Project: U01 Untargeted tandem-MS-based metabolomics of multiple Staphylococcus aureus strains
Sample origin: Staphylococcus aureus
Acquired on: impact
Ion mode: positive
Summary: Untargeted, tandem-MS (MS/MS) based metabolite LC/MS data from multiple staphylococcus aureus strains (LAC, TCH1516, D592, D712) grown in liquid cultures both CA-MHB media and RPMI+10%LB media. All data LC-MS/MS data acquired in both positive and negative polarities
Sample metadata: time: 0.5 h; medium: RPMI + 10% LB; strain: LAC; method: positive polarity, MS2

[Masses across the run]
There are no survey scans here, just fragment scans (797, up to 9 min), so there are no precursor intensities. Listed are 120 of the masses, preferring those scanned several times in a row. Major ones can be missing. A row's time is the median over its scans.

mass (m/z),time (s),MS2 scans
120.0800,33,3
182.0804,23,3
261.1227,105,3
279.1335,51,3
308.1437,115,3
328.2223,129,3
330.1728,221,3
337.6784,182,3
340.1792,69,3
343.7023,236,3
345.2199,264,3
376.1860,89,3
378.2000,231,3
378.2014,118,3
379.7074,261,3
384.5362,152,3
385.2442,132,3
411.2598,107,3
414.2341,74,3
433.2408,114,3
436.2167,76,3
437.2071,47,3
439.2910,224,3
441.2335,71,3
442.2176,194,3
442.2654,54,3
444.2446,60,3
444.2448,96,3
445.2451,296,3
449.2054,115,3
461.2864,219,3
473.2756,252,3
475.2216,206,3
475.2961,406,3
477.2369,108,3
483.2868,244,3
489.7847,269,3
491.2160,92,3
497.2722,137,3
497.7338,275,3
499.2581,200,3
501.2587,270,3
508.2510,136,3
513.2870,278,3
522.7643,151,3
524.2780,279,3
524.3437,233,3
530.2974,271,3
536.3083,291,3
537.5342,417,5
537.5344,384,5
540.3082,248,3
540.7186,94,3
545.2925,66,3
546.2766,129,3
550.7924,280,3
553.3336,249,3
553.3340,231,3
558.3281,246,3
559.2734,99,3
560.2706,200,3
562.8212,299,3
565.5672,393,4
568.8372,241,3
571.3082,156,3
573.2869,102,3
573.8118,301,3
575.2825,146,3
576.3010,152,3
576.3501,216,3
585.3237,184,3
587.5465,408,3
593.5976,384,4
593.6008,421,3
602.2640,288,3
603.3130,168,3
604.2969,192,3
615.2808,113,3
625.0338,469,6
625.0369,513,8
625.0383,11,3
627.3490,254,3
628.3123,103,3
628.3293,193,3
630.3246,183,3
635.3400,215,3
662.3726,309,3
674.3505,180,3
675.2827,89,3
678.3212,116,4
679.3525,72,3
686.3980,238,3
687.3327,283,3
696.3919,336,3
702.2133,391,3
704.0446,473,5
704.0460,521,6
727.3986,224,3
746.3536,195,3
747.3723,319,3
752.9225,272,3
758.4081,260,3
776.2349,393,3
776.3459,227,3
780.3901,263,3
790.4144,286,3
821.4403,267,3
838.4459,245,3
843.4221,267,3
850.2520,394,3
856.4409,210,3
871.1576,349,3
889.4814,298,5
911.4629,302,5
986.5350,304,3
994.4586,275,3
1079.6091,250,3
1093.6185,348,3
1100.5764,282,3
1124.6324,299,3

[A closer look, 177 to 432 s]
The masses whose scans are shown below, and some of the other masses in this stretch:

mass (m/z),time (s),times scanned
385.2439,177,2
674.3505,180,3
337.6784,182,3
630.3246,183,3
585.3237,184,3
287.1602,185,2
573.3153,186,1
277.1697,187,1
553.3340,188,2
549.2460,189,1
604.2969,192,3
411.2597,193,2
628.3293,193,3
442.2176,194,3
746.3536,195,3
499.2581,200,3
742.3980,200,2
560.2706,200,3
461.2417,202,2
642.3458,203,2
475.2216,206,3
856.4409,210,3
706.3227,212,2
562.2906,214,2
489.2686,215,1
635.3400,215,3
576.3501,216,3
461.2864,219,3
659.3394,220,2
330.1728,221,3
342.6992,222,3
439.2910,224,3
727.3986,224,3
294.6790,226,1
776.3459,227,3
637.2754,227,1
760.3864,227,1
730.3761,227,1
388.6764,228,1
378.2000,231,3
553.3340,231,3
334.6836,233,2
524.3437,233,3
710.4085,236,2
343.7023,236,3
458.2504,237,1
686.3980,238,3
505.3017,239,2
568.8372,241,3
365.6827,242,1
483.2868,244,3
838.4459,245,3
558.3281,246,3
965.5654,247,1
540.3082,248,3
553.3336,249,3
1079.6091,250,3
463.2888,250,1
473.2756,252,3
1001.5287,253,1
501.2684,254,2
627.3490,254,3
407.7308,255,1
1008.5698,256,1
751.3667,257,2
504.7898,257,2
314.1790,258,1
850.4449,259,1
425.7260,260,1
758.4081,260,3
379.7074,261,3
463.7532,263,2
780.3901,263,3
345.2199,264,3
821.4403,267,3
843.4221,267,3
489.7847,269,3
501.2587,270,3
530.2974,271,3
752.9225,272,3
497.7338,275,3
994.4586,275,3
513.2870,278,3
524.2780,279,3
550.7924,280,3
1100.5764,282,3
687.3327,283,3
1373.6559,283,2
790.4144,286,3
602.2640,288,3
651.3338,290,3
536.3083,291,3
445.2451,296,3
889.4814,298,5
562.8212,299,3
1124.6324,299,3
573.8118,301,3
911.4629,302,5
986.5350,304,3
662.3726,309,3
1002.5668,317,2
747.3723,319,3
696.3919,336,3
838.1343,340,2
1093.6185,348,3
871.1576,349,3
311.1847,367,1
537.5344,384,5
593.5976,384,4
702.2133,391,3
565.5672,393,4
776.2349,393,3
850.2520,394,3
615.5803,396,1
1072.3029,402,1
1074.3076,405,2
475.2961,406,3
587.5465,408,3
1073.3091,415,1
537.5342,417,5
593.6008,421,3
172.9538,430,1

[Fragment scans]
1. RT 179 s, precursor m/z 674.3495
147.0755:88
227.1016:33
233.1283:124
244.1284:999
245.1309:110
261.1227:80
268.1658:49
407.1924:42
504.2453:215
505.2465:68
Tentatively CC(N)C(=O)NC(C(=O)N1CCCC1C(=O)NC(Cc1ccc(O)cc1)C(=O)N1CCCC1C(=O)NC(CCC(N)=O)C(=O)O)C(C)C or a related isomer (C32H47N7O9, [M+H]+).
Annotated peaks:
  147.0755 C5H11N2O3+
  233.1283 C13H17N2O2+
  261.1227 C14H17N2O3+

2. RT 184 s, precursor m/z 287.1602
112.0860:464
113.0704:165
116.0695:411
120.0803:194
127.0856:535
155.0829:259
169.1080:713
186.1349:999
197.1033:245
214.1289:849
Fragments with one fitting formula: 120.0803 C8H10N+, 116.0695 C5H10NO2+, 113.0704 C5H9N2O+. Tentative formulas, best first: C13H23N2O5+, score 0.22. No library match.

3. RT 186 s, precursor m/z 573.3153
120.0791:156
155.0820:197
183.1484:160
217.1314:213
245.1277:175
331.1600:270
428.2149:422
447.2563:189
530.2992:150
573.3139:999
Likely formula C27H40N8O6 ([M+H]+, ion C27H41N8O6+). Class: Polypeptides. This scan alone may not settle the call.
Annotated peaks:
  120.0791 C8H10N+
  155.0820 C7H11N2O2+
  183.1484 C10H19N2O+
  217.1314 C13H17N2O+
  245.1277 C14H17N2O2+
  573.3139 precursor

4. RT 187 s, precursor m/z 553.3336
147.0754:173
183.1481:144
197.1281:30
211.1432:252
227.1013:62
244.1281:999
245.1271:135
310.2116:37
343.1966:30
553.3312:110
Tentatively CC(C)CC(N)C(=O)N1CCCC1C(=O)NC(C(=O)N1CCCC1C(=O)NC(CCC(N)=O)C(=O)O)C(C)C or a related isomer (C26H44N6O7, [M+H]+).
Annotated peaks:
  147.0754 C5H11N2O3+
  183.1481 C10H19N2O+
  211.1432 C11H19N2O2+
  244.1281 C10H18N3O4+
  245.1271 C14H17N2O2+
  553.3312 precursor

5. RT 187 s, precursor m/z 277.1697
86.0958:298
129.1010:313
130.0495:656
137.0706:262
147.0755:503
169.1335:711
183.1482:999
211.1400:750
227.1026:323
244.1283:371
Fragments with one fitting formula: 86.0958 C5H12N+. No formula scored well. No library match.

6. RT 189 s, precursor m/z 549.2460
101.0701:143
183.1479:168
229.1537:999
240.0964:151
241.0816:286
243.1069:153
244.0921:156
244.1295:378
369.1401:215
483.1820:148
Fragments with one fitting formula: 101.0701 C4H9N2O+. No formula scored well. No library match.

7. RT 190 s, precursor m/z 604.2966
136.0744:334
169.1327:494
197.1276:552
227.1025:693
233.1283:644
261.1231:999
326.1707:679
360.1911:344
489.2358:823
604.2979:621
[M+H]+ of C29H41N5O9; probably beta-casochemotide-1, CC(C)C(NC(=O)C1CCCN1C(=O)C(N)Cc1ccc(O)cc1)C(=O)NC(CCC(=O)O)C(=O)N1CCCC1C(=O)O or a near isomer. Class: Polypeptides.
Annotated peaks:
  136.0744 C8H10NO+
  169.1327 C9H17N2O+
  197.1276 C10H17N2O2+
  227.1025 C10H15N2O4+
  233.1283 C13H17N2O2+
  261.1231 C14H17N2O3+
  604.2979 precursor

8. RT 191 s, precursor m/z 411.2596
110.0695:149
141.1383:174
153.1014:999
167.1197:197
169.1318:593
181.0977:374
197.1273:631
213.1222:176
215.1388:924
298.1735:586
Likely formula C20H34N4O5 ([M+H]+, ion C20H35N4O5+).
Annotated peaks:
  110.0695 C5H8N3+
  141.1383 C8H17N2+
  153.1014 C8H13N2O+
  169.1318 C9H17N2O+
  181.0977 C9H13N2O2+
  197.1273 C10H17N2O2+
  213.1222 C10H17N2O3+
  215.1388 C10H19N2O3+
  298.1735 C14H24N3O4+

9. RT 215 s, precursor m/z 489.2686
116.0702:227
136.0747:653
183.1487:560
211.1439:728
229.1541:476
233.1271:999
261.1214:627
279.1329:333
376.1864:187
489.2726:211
Tentatively CC(C)CC(N)C(=O)N1CCCC1C(=O)NC(Cc1ccc(O)cc1)C(=O)N1CCCC1C(=O)O or a related isomer (C25H36N4O6, [M+H]+). Class: Polypeptides.
Annotated peaks:
  116.0702 C5H10NO2+
  136.0747 C8H10NO+
  183.1487 C10H19N2O+
  211.1439 C11H19N2O2+
  229.1541 C11H21N2O3+
  233.1271 C13H17N2O2+
  261.1214 C14H17N2O3+
  279.1329 C14H19N2O4+
  489.2726 precursor
Structure candidates for C25H36N4O6 [M+H]+, most likely first:
  CC(C)CC(N)C(=O)N1CCCC1C(=O)NC(Cc1ccc(O)cc1)C(=O)N1CCCC1C(=O)O: 0.34
  CCC(C)C(N)C(=O)N1CCCC1C(=O)NC(Cc1ccc(O)cc1)C(=O)N1CCCC1C(=O)O (in silico): 0.06
  something else: 0.60

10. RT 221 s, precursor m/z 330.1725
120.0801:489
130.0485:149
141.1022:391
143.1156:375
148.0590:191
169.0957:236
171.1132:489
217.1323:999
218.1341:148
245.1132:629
Fragments with one fitting formula: 120.0801 C8H10N+. No formula scored well. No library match.

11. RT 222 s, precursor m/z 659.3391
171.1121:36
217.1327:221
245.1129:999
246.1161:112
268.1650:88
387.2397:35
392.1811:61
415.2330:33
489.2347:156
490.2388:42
[M+H]+ of C32H46N6O9; probably CC(NC(=O)C(N)C(C)C)C(=O)N1CCCC1C(=O)NC(Cc1ccccc1)C(=O)N1CCCC1C(=O)NC(CCC(=O)O)C(=O)O or a near isomer. Class: Carboxylic acids and derivatives.
Annotated peaks:
  217.1327 C13H17N2O+
  268.1650 C13H22N3O3+

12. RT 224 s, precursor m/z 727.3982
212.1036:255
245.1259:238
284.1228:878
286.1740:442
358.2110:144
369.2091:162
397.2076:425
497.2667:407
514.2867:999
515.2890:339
Ion formula probably C32H55N8O11+. This scan alone may not settle the call.
Annotated peaks:
  358.2110 C20H28N3O3+

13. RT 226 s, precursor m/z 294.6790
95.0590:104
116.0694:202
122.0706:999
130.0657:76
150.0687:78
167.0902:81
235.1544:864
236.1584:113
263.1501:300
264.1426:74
No formula scored well. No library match.

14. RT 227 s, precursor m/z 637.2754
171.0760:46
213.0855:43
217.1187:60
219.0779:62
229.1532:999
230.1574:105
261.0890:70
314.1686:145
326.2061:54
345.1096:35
Ion formula probably C26H45N4O12S+.
Annotated peaks:
  171.0760 C7H11N2O3+
  213.0855 C9H13N2O4+
  217.1187 C9H17N2O4+
  229.1532 C11H21N2O3+
  326.2061 C16H28N3O4+

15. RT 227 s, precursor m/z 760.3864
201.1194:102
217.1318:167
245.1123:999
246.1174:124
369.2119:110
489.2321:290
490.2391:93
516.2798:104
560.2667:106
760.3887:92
Likely formula C36H53N7O11 ([M+H]+, ion C36H54N7O11+). Class: Polypeptides.
Annotated peaks:
  217.1318 C13H17N2O+
  760.3887 precursor

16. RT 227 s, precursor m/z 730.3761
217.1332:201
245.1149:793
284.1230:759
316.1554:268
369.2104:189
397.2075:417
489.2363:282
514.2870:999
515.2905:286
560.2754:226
Ion formula probably C35H52N7O10+. Another ion of the same compound would help confirm this.
Annotated peaks:
  217.1332 C13H17N2O+

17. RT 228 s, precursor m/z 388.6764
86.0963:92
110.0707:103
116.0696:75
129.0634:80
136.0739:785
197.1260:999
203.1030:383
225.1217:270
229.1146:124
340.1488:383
Fragments with one fitting formula: 116.0696 C5H10NO2+, 86.0963 C5H12N+. No formula scored well. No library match.

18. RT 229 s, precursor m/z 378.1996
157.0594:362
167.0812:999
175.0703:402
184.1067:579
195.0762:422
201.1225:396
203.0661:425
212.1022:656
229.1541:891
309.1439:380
Reads as magnesium adduct ion (MgC18H30N2O5+).

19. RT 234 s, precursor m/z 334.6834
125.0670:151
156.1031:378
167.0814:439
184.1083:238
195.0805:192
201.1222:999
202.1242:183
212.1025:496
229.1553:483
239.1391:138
No formula scored well. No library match.

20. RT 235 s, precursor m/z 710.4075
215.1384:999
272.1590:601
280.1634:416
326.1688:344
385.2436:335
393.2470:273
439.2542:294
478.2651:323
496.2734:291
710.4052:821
Tentatively CC(C)CC(NC(=O)C(NC(=O)C1CCCN1C(=O)C(N)CCC(=O)O)C(C)C)C(=O)NCC(=O)N1CCCC1C(=O)NC(C(=O)O)C(C)C or a related isomer (C33H55N7O10, [M+H]+). Class: Polypeptides.
Annotated peaks:
  215.1384 C10H19N2O3+
  280.1634 C14H22N3O3+
  710.4052 precursor

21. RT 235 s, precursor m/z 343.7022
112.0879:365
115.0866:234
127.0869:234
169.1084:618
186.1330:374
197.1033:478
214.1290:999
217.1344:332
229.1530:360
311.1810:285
Fragments with one fitting formula: 127.0869 C6H11N2O+, 115.0866 C5H11N2O+. No formula scored well. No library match.

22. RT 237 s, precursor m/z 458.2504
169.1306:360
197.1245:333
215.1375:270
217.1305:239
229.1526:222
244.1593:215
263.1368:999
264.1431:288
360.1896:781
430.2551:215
Mass differences fit CO to 430.2551. No formula scored well. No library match.

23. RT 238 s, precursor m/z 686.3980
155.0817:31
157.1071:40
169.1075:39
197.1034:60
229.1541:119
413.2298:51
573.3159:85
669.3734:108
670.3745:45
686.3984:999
Tentatively CCC(C)C(NC(=O)C1CCCN1C(=O)C(Cc1ccccc1)NC(=O)C1CCCN1C(=O)CNC(=O)C(N)CCCNC(=N)N)C(=O)O or a related isomer (C33H51N9O7, [M+H]+). Class: Polypeptides.
Annotated peaks:
  155.0817 C7H11N2O2+
  157.1071 C6H13N4O+
  169.1075 C7H13N4O+
  197.1034 C8H13N4O2+
  229.1541 C11H21N2O3+
  669.3734 C33H49N8O7+
  686.3984 precursor

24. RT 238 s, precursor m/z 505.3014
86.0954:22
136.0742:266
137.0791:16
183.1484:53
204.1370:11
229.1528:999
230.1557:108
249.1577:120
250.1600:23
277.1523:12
Tentatively CCC(C)C(NC(=O)C1CCCN1C(=O)C(NC(=O)C(N)Cc1ccc(O)cc1)C(C)CC)C(=O)O or a related isomer (C26H40N4O6, [M+H]+). Class: Polypeptides.
Annotated peaks:
  136.0742 C8H10NO+
  183.1484 C10H19N2O+
  229.1528 C11H21N2O3+
  249.1577 C14H21N2O2+
Structure candidates for C26H40N4O6 [M+H]+, most likely first:
  CCC(C)C(NC(=O)C1CCCN1C(=O)C(NC(=O)C(N)Cc1ccc(O)cc1)C(C)CC)C(=O)O: 0.38
  CCC(C)C(NC(=O)C1CCCN1C(=O)C(CC(C)C)NC(=O)C(N)Cc1ccc(O)cc1)C(=O)O (in silico): 0.03
  CCC(C)C(NC(=O)C(N)Cc1ccc(O)cc1)C(=O)N1CCCC1C(=O)NC(CC(C)C)C(=O)O (in silico): 0.03
  something else: 0.56

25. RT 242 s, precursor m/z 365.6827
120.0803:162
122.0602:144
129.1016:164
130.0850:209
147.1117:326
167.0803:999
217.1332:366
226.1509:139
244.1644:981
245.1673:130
Fragments with one fitting formula: 122.0602 C7H8NO+, 120.0803 C8H10N+. No formula scored well. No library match.

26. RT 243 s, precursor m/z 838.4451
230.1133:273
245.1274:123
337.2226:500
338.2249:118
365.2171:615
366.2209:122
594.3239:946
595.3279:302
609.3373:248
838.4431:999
Tentatively CCC(C)C(NC(=O)C1CCCN1C(=O)CNC(=O)C1CCCN1C(=O)C(Cc1ccccc1)NC(=O)C1CCCN1)C(=O)N1CCCC1C(=O)NC(CC(N)=O)C(=O)O or a related isomer (C41H59N9O10, [M+H]+). Class: Peptidomimetics.
Annotated peaks:
  245.1274 C14H17N2O2+
  838.4431 precursor

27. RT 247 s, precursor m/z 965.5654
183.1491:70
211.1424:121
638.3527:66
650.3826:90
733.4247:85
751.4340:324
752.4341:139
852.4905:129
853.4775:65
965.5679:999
Likely formula C45H76N10O13 ([M+H]+, ion C45H77N10O13+). Class: Polypeptides.
Annotated peaks:
  183.1491 C10H19N2O+
  211.1424 C11H19N2O2+
  965.5679 precursor
Structure candidates for C45H76N10O13 [M+H]+, most likely first:
  CCC(C)C(N)C(=O)N1CCCC1C(=O)N1CCCC1C(=O)NC(CC(C)C)C(=O)NC(C(=O)NC(CCC(N)=O)C(=O)NC(C(=O)N1CCCC1C(=O)NC(C(=O)O)C(C)C)C(C)O)C(C)O: 0.51
  something else: 0.49

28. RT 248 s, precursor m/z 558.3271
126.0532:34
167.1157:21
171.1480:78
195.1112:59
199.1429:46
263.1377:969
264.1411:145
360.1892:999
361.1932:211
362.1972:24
[M+H]+ of C29H43N5O6; probably CC(C)C(N)C(=O)NC(C(=O)N1CCCC1C(=O)N1CCCC1C(=O)NC(Cc1ccccc1)C(=O)O)C(C)C or a near isomer. Class: Polypeptides.
Annotated peaks:
  171.1480 C9H19N2O+
  195.1112 C10H15N2O2+
  199.1429 C10H19N2O2+
  263.1377 C14H19N2O3+
  360.1892 C19H26N3O4+

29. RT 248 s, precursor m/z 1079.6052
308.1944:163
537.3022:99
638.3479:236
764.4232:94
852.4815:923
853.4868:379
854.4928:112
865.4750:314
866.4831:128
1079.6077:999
Tentatively CCC(C)C(NC(=O)C(N)CC(N)=O)C(=O)N1CCCC1C(=O)N1CCCC1C(=O)NC(CC(C)C)C(=O)NC(C(=O)NC(CCC(N)=O)C(=O)NC(C(=O)N1CCCC1C(=O)NC(C(=O)O)C(C)C)C(C)O)C(C)O or a related isomer (C49H82N12O15, [M+H]+). Class: Polypeptides.
Structure candidates for C49H82N12O15 [M+H]+, most likely first:
  CCC(C)C(NC(=O)C(N)CC(N)=O)C(=O)N1CCCC1C(=O)N1CCCC1C(=O)NC(CC(C)C)C(=O)NC(C(=O)NC(CCC(N)=O)C(=O)NC(C(=O)N1CCCC1C(=O)NC(C(=O)O)C(C)C)C(C)O)C(C)O: 0.34
  CC(C)CC(NC(=O)C1CCCN1C(=O)C1CCCN1C(=O)C(CC(C)C)NC(=O)C(N)CC(N)=O)C(=O)NC(C(=O)NC(CCC(N)=O)C(=O)NC(C(=O)N1CCCC1C(=O)NC(C(=O)O)C(C)C)C(C)O)C(C)O (in silico): 0.03
  something else: 0.63

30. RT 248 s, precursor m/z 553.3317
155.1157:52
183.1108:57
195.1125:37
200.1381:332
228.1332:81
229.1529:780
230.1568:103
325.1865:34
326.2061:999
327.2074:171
Tentatively CCC(C)C(NC(=O)C(N)CC(N)=O)C(=O)N1CCCC1C(=O)N1CCCC1C(=O)NC(CC(C)C)C(=O)O or a related isomer (C26H44N6O7, [M+H]+). Class: Polypeptides.
Annotated peaks:
  183.1108 C9H15N2O2+
  200.1381 C9H18N3O2+
  228.1332 C10H18N3O3+
  229.1529 C11H21N2O3+
  326.2061 C16H28N3O4+

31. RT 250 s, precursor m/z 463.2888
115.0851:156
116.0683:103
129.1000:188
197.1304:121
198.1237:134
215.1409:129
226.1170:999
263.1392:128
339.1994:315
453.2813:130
Fragments with one fitting formula: 115.0851 C5H11N2O+. No formula scored well. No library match.

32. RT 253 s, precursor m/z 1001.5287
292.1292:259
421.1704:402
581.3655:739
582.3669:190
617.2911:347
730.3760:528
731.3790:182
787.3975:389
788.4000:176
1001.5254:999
Likely formula C47H72N10O14 ([M+H]+, ion C47H73N10O14+). Class: Carboxylic acids and derivatives.
Structure candidates for C47H72N10O14 [M+H]+, most likely first:
  CC(C)CC(NC(=O)C(NC(=O)C1CCCN1C(=O)C(CCC(=O)O)NC(=O)C(CCC(N)=O)NC(=O)C(N)Cc1ccc(O)cc1)C(C)C)C(=O)NCC(=O)N1CCCC1C(=O)NC(C(=O)O)C(C)C: 0.43
  something else: 0.57

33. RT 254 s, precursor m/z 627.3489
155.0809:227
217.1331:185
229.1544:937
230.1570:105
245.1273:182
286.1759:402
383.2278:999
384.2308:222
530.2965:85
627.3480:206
[M+H]+ of C32H46N6O7; probably Isoleucine, L-prolyl-phenylalanyl-prolylglycyl-prolyl-, CCC(C)C(NC(=O)C1CCCN1C(=O)CNC(=O)C1CCCN1C(=O)C(Cc1ccccc1)NC(=O)C1CCCN1)C(=O)O or a near isomer. Class: Polypeptides.
Annotated peaks:
  155.0809 C7H11N2O2+
  217.1331 C13H17N2O+
  229.1544 C11H21N2O3+
  245.1273 C14H17N2O2+
  286.1759 C13H24N3O4+
  530.2965 C27H40N5O6+
  627.3480 precursor

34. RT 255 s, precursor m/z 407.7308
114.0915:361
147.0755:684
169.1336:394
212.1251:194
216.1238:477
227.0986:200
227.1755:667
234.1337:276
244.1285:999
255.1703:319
Fragments with one fitting formula: 169.1336 C9H17N2O+. No formula scored well. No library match.

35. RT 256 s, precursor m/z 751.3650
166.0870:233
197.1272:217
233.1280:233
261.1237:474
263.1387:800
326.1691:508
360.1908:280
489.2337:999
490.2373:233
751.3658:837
[M+H]+ of C38H50N6O10; probably CC(C)C(NC(=O)C1CCCN1C(=O)C(N)Cc1ccc(O)cc1)C(=O)NC(CCC(=O)O)C(=O)N1CCCC1C(=O)NC(Cc1ccccc1)C(=O)O or a near isomer. Class: Carboxylic acids and derivatives.
Annotated peaks:
  197.1272 C10H17N2O2+
  233.1280 C13H17N2O2+
  261.1237 C14H17N2O3+
  263.1387 C14H19N2O3+
  326.1691 C15H24N3O5+
  751.3658 precursor

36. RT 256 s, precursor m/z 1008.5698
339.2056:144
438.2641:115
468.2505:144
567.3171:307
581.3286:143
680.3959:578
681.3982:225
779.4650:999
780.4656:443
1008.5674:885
Tentatively CCC(C)C(NC(=O)C(CCC(=O)O)NC(=O)C(CC(C)C)NC(=O)C(CCC(N)=O)NC(=O)C1CCCN1C(=O)C(N)C(C)C)C(=O)NC(C(=O)N1CCCC1C(=O)NC(CC(N)=O)C(=O)O)C(C)C or a related isomer (C46H77N11O14, [M+H]+).

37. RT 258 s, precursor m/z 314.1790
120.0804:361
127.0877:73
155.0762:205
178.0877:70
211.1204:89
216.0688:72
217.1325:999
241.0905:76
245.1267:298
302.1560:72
Fragments with one fitting formula: 120.0804 C8H10N+. No formula scored well. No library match.

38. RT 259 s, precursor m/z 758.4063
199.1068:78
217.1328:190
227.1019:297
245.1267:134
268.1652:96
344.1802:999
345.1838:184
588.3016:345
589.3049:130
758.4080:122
Likely formula C37H55N7O10 ([M+H]+, ion C37H56N7O10+). Class: Carboxylic acids and derivatives.
Annotated peaks:
  199.1068 C9H15N2O3+
  217.1328 C13H17N2O+
  245.1267 C14H17N2O2+
  268.1652 C13H22N3O3+
  758.4080 precursor
Structure candidates for C37H55N7O10 [M+H]+, most likely first:
  CC(NC(=O)C(N)C(C)C)C(=O)N1CCCC1C(=O)NC(Cc1ccccc1)C(=O)N1CCCC1C(=O)NC(CCC(=O)O)C(=O)NC(C(=O)O)C(C)C (in silico): 0.22
  something else: 0.78

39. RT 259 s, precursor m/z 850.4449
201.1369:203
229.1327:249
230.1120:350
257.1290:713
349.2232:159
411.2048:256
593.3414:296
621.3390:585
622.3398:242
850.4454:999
Ion formula probably C42H60N9O10+.
Annotated peaks:
  201.1369 C13H17N2+
  229.1327 C14H17N2O+
  850.4454 precursor

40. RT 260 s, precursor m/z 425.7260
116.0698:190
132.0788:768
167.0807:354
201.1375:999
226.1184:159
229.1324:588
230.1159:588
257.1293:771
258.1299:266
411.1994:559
Fragments with one fitting formula: 116.0698 C5H10NO2+. No formula scored well. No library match.

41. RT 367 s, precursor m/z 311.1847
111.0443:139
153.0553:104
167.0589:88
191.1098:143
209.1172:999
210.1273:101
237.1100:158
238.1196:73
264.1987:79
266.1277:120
Ion formula probably C17H27O5+.
Annotated peaks:
  111.0443 C6H7O2+
  153.0553 C8H9O3+
  209.1172 C12H17O3+
  237.1100 C13H17O4+
Structure candidates for C17H26O5 [M+H]+, most likely first:
  COCCCOc1cc(CC(C(=O)O)C(C)C)ccc1OC: 0.29
  something else: 0.71

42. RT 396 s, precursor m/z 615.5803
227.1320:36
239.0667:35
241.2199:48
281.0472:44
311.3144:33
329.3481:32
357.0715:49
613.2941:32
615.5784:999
The ion is C38H76N2NaO2+. Another ion of the same compound would help confirm this.

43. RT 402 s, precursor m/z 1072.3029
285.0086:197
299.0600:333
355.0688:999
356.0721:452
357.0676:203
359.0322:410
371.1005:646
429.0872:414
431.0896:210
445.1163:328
Likely siloxane background ion.

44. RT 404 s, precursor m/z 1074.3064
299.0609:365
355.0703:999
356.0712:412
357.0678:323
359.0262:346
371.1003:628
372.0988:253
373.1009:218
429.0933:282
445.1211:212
Likely siloxane background ion.

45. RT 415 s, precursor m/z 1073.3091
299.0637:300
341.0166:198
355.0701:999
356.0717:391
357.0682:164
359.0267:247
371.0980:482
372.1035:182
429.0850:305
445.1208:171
Likely siloxane background ion.

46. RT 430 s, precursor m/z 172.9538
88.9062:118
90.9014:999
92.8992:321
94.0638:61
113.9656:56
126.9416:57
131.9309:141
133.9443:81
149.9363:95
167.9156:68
Likely inorganic or metal-containing ion.

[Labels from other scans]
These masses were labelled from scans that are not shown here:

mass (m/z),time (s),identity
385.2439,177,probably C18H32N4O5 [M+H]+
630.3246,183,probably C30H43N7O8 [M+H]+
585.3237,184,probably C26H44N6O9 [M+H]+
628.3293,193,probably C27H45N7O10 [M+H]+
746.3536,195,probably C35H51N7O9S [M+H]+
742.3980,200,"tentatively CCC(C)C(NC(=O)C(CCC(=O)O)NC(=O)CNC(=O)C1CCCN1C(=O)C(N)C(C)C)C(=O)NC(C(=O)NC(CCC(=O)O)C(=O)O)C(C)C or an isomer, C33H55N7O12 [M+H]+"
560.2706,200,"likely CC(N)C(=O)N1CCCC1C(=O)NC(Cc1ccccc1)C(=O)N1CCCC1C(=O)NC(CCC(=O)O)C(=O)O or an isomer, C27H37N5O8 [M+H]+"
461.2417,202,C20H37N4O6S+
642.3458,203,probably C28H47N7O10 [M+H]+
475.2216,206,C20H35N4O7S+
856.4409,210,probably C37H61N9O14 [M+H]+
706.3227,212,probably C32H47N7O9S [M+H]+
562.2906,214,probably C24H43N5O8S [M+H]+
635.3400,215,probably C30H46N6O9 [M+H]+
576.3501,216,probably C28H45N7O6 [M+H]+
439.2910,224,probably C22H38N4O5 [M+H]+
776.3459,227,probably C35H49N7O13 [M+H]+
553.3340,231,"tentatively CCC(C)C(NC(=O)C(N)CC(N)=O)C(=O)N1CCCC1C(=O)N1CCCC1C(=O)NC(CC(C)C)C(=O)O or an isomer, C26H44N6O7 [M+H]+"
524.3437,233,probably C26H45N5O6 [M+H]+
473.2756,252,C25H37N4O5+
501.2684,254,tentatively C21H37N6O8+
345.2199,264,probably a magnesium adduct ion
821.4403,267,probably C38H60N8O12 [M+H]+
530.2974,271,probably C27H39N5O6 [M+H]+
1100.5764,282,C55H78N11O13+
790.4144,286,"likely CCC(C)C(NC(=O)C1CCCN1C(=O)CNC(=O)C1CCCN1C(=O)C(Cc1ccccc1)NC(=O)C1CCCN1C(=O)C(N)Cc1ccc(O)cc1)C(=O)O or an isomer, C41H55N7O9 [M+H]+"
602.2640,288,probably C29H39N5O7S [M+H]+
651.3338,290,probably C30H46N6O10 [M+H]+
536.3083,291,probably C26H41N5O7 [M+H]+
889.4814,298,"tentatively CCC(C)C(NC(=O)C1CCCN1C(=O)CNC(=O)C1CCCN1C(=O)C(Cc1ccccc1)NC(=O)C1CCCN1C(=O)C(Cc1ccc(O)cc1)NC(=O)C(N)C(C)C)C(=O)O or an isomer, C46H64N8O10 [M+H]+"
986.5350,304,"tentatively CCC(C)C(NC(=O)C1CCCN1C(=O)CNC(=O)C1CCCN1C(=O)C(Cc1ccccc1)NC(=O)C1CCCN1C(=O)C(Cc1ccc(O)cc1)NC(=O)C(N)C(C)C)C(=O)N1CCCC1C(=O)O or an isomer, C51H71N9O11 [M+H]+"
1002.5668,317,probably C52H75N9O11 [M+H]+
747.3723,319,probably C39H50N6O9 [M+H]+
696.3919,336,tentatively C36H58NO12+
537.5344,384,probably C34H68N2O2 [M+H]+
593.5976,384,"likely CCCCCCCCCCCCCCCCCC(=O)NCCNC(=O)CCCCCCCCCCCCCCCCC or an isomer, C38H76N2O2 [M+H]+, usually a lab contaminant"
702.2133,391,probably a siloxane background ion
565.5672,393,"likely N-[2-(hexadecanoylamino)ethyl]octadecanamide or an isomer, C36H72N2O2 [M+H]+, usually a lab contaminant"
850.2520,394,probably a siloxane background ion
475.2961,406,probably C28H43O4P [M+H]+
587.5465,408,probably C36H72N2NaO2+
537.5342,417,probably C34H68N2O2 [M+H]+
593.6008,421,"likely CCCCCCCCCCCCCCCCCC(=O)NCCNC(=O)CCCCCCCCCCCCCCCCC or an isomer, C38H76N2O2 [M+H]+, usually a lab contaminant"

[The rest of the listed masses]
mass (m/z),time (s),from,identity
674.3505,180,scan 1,"tentatively CC(N)C(=O)NC(C(=O)N1CCCC1C(=O)NC(Cc1ccc(O)cc1)C(=O)N1CCCC1C(=O)NC(CCC(N)=O)C(=O)O)C(C)C or an isomer, C32H47N7O9 [M+H]+"
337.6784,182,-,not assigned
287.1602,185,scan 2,not assigned
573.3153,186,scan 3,probably C27H40N8O6 [M+H]+
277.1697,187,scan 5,not assigned
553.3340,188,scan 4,"tentatively CC(C)CC(N)C(=O)N1CCCC1C(=O)NC(C(=O)N1CCCC1C(=O)NC(CCC(N)=O)C(=O)O)C(C)C or an isomer, C26H44N6O7 [M+H]+"
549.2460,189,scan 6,not assigned
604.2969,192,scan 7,"likely beta-casochemotide-1 or an isomer, C29H41N5O9 [M+H]+"
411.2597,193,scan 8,probably C20H34N4O5 [M+H]+
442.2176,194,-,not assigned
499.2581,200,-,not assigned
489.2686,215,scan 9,"tentatively CC(C)CC(N)C(=O)N1CCCC1C(=O)NC(Cc1ccc(O)cc1)C(=O)N1CCCC1C(=O)O or an isomer, C25H36N4O6 [M+H]+"
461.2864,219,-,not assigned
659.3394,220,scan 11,"likely CC(NC(=O)C(N)C(C)C)C(=O)N1CCCC1C(=O)NC(Cc1ccccc1)C(=O)N1CCCC1C(=O)NC(CCC(=O)O)C(=O)O or an isomer, C32H46N6O9 [M+H]+"
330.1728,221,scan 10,not assigned
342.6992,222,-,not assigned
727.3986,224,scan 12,tentatively C32H55N8O11+
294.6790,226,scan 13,not assigned
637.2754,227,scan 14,tentatively C26H45N4O12S+
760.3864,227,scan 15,probably C36H53N7O11 [M+H]+
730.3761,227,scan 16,tentatively C35H52N7O10+
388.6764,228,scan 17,not assigned
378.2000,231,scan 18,probably a magnesium adduct ion
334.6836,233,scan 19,not assigned
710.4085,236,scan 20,"tentatively CC(C)CC(NC(=O)C(NC(=O)C1CCCN1C(=O)C(N)CCC(=O)O)C(C)C)C(=O)NCC(=O)N1CCCC1C(=O)NC(C(=O)O)C(C)C or an isomer, C33H55N7O10 [M+H]+"
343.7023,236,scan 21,not assigned
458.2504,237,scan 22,not assigned
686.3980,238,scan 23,"tentatively CCC(C)C(NC(=O)C1CCCN1C(=O)C(Cc1ccccc1)NC(=O)C1CCCN1C(=O)CNC(=O)C(N)CCCNC(=N)N)C(=O)O or an isomer, C33H51N9O7 [M+H]+"
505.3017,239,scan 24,"tentatively CCC(C)C(NC(=O)C1CCCN1C(=O)C(NC(=O)C(N)Cc1ccc(O)cc1)C(C)CC)C(=O)O or an isomer, C26H40N4O6 [M+H]+"
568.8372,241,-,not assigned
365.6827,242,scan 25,not assigned
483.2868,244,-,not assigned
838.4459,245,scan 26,"tentatively CCC(C)C(NC(=O)C1CCCN1C(=O)CNC(=O)C1CCCN1C(=O)C(Cc1ccccc1)NC(=O)C1CCCN1)C(=O)N1CCCC1C(=O)NC(CC(N)=O)C(=O)O or an isomer, C41H59N9O10 [M+H]+"
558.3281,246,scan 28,"likely CC(C)C(N)C(=O)NC(C(=O)N1CCCC1C(=O)N1CCCC1C(=O)NC(Cc1ccccc1)C(=O)O)C(C)C or an isomer, C29H43N5O6 [M+H]+"
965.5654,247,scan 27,probably C45H76N10O13 [M+H]+
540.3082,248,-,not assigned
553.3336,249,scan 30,"tentatively CCC(C)C(NC(=O)C(N)CC(N)=O)C(=O)N1CCCC1C(=O)N1CCCC1C(=O)NC(CC(C)C)C(=O)O or an isomer, C26H44N6O7 [M+H]+"
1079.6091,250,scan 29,"tentatively CCC(C)C(NC(=O)C(N)CC(N)=O)C(=O)N1CCCC1C(=O)N1CCCC1C(=O)NC(CC(C)C)C(=O)NC(C(=O)NC(CCC(N)=O)C(=O)NC(C(=O)N1CCCC1C(=O)NC(C(=O)O)C(C)C)C(C)O)C(C)O or an isomer, C49H82N12O15 [M+H]+"
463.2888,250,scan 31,not assigned
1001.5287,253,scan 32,probably C47H72N10O14 [M+H]+
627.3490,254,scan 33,"likely Isoleucine, L-prolyl-phenylalanyl-prolylglycyl-prolyl- or an isomer, C32H46N6O7 [M+H]+"
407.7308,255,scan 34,not assigned
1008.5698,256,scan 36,"tentatively CCC(C)C(NC(=O)C(CCC(=O)O)NC(=O)C(CC(C)C)NC(=O)C(CCC(N)=O)NC(=O)C1CCCN1C(=O)C(N)C(C)C)C(=O)NC(C(=O)N1CCCC1C(=O)NC(CC(N)=O)C(=O)O)C(C)C or an isomer, C46H77N11O14 [M+H]+"
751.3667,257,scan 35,"likely CC(C)C(NC(=O)C1CCCN1C(=O)C(N)Cc1ccc(O)cc1)C(=O)NC(CCC(=O)O)C(=O)N1CCCC1C(=O)NC(Cc1ccccc1)C(=O)O or an isomer, C38H50N6O10 [M+H]+"
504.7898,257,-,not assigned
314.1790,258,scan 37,not assigned
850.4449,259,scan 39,tentatively C42H60N9O10+
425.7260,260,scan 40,not assigned
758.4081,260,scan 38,probably C37H55N7O10 [M+H]+
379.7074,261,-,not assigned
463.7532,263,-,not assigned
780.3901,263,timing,probably [M+Na]+ of the molecule that gives 758.4081 (C37H55N7O10)
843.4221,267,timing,probably [M+Na]+ of the molecule that gives 821.4403 (C38H60N8O12)
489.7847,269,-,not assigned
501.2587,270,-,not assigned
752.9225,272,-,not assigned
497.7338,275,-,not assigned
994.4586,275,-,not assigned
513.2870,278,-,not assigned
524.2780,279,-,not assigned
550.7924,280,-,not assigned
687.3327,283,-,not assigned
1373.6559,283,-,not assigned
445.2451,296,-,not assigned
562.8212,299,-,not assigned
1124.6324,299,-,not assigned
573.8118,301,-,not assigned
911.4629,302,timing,probably [M+Na]+ of the molecule that gives 889.4814 (C46H64N8O10)
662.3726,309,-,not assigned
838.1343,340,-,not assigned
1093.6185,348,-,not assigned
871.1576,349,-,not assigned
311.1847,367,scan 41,tentatively C17H27O5+
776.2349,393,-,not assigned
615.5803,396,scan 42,probably C38H76N2NaO2+
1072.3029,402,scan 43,probably a siloxane background ion
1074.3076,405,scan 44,probably a siloxane background ion
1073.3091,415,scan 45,probably a siloxane background ion
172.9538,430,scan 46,probably an inorganic or metal-containing ion

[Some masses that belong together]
- At 260 s, 2 masses probably come from one molecule, C37H55N7O10: 758.4081 [M+H]+ and 780.3901 [M+Na]+.
- At 267 s, 2 masses probably come from one molecule, C38H60N8O12: 821.4403 [M+H]+ and 843.4221 [M+Na]+.
- At 298 s, 2 masses probably come from one molecule, tentatively CCC(C)C(NC(=O)C1CCCN1C(=O)CNC(=O)C1CCCN1C(=O)C(Cc1ccccc1)NC(=O)C1CCCN1C(=O)C(Cc1ccc(O)cc1)NC(=O)C(N)C(C)C)C(=O)O or an isomer (C46H64N8O10): 889.4814 [M+H]+ and 911.4629 [M+Na]+.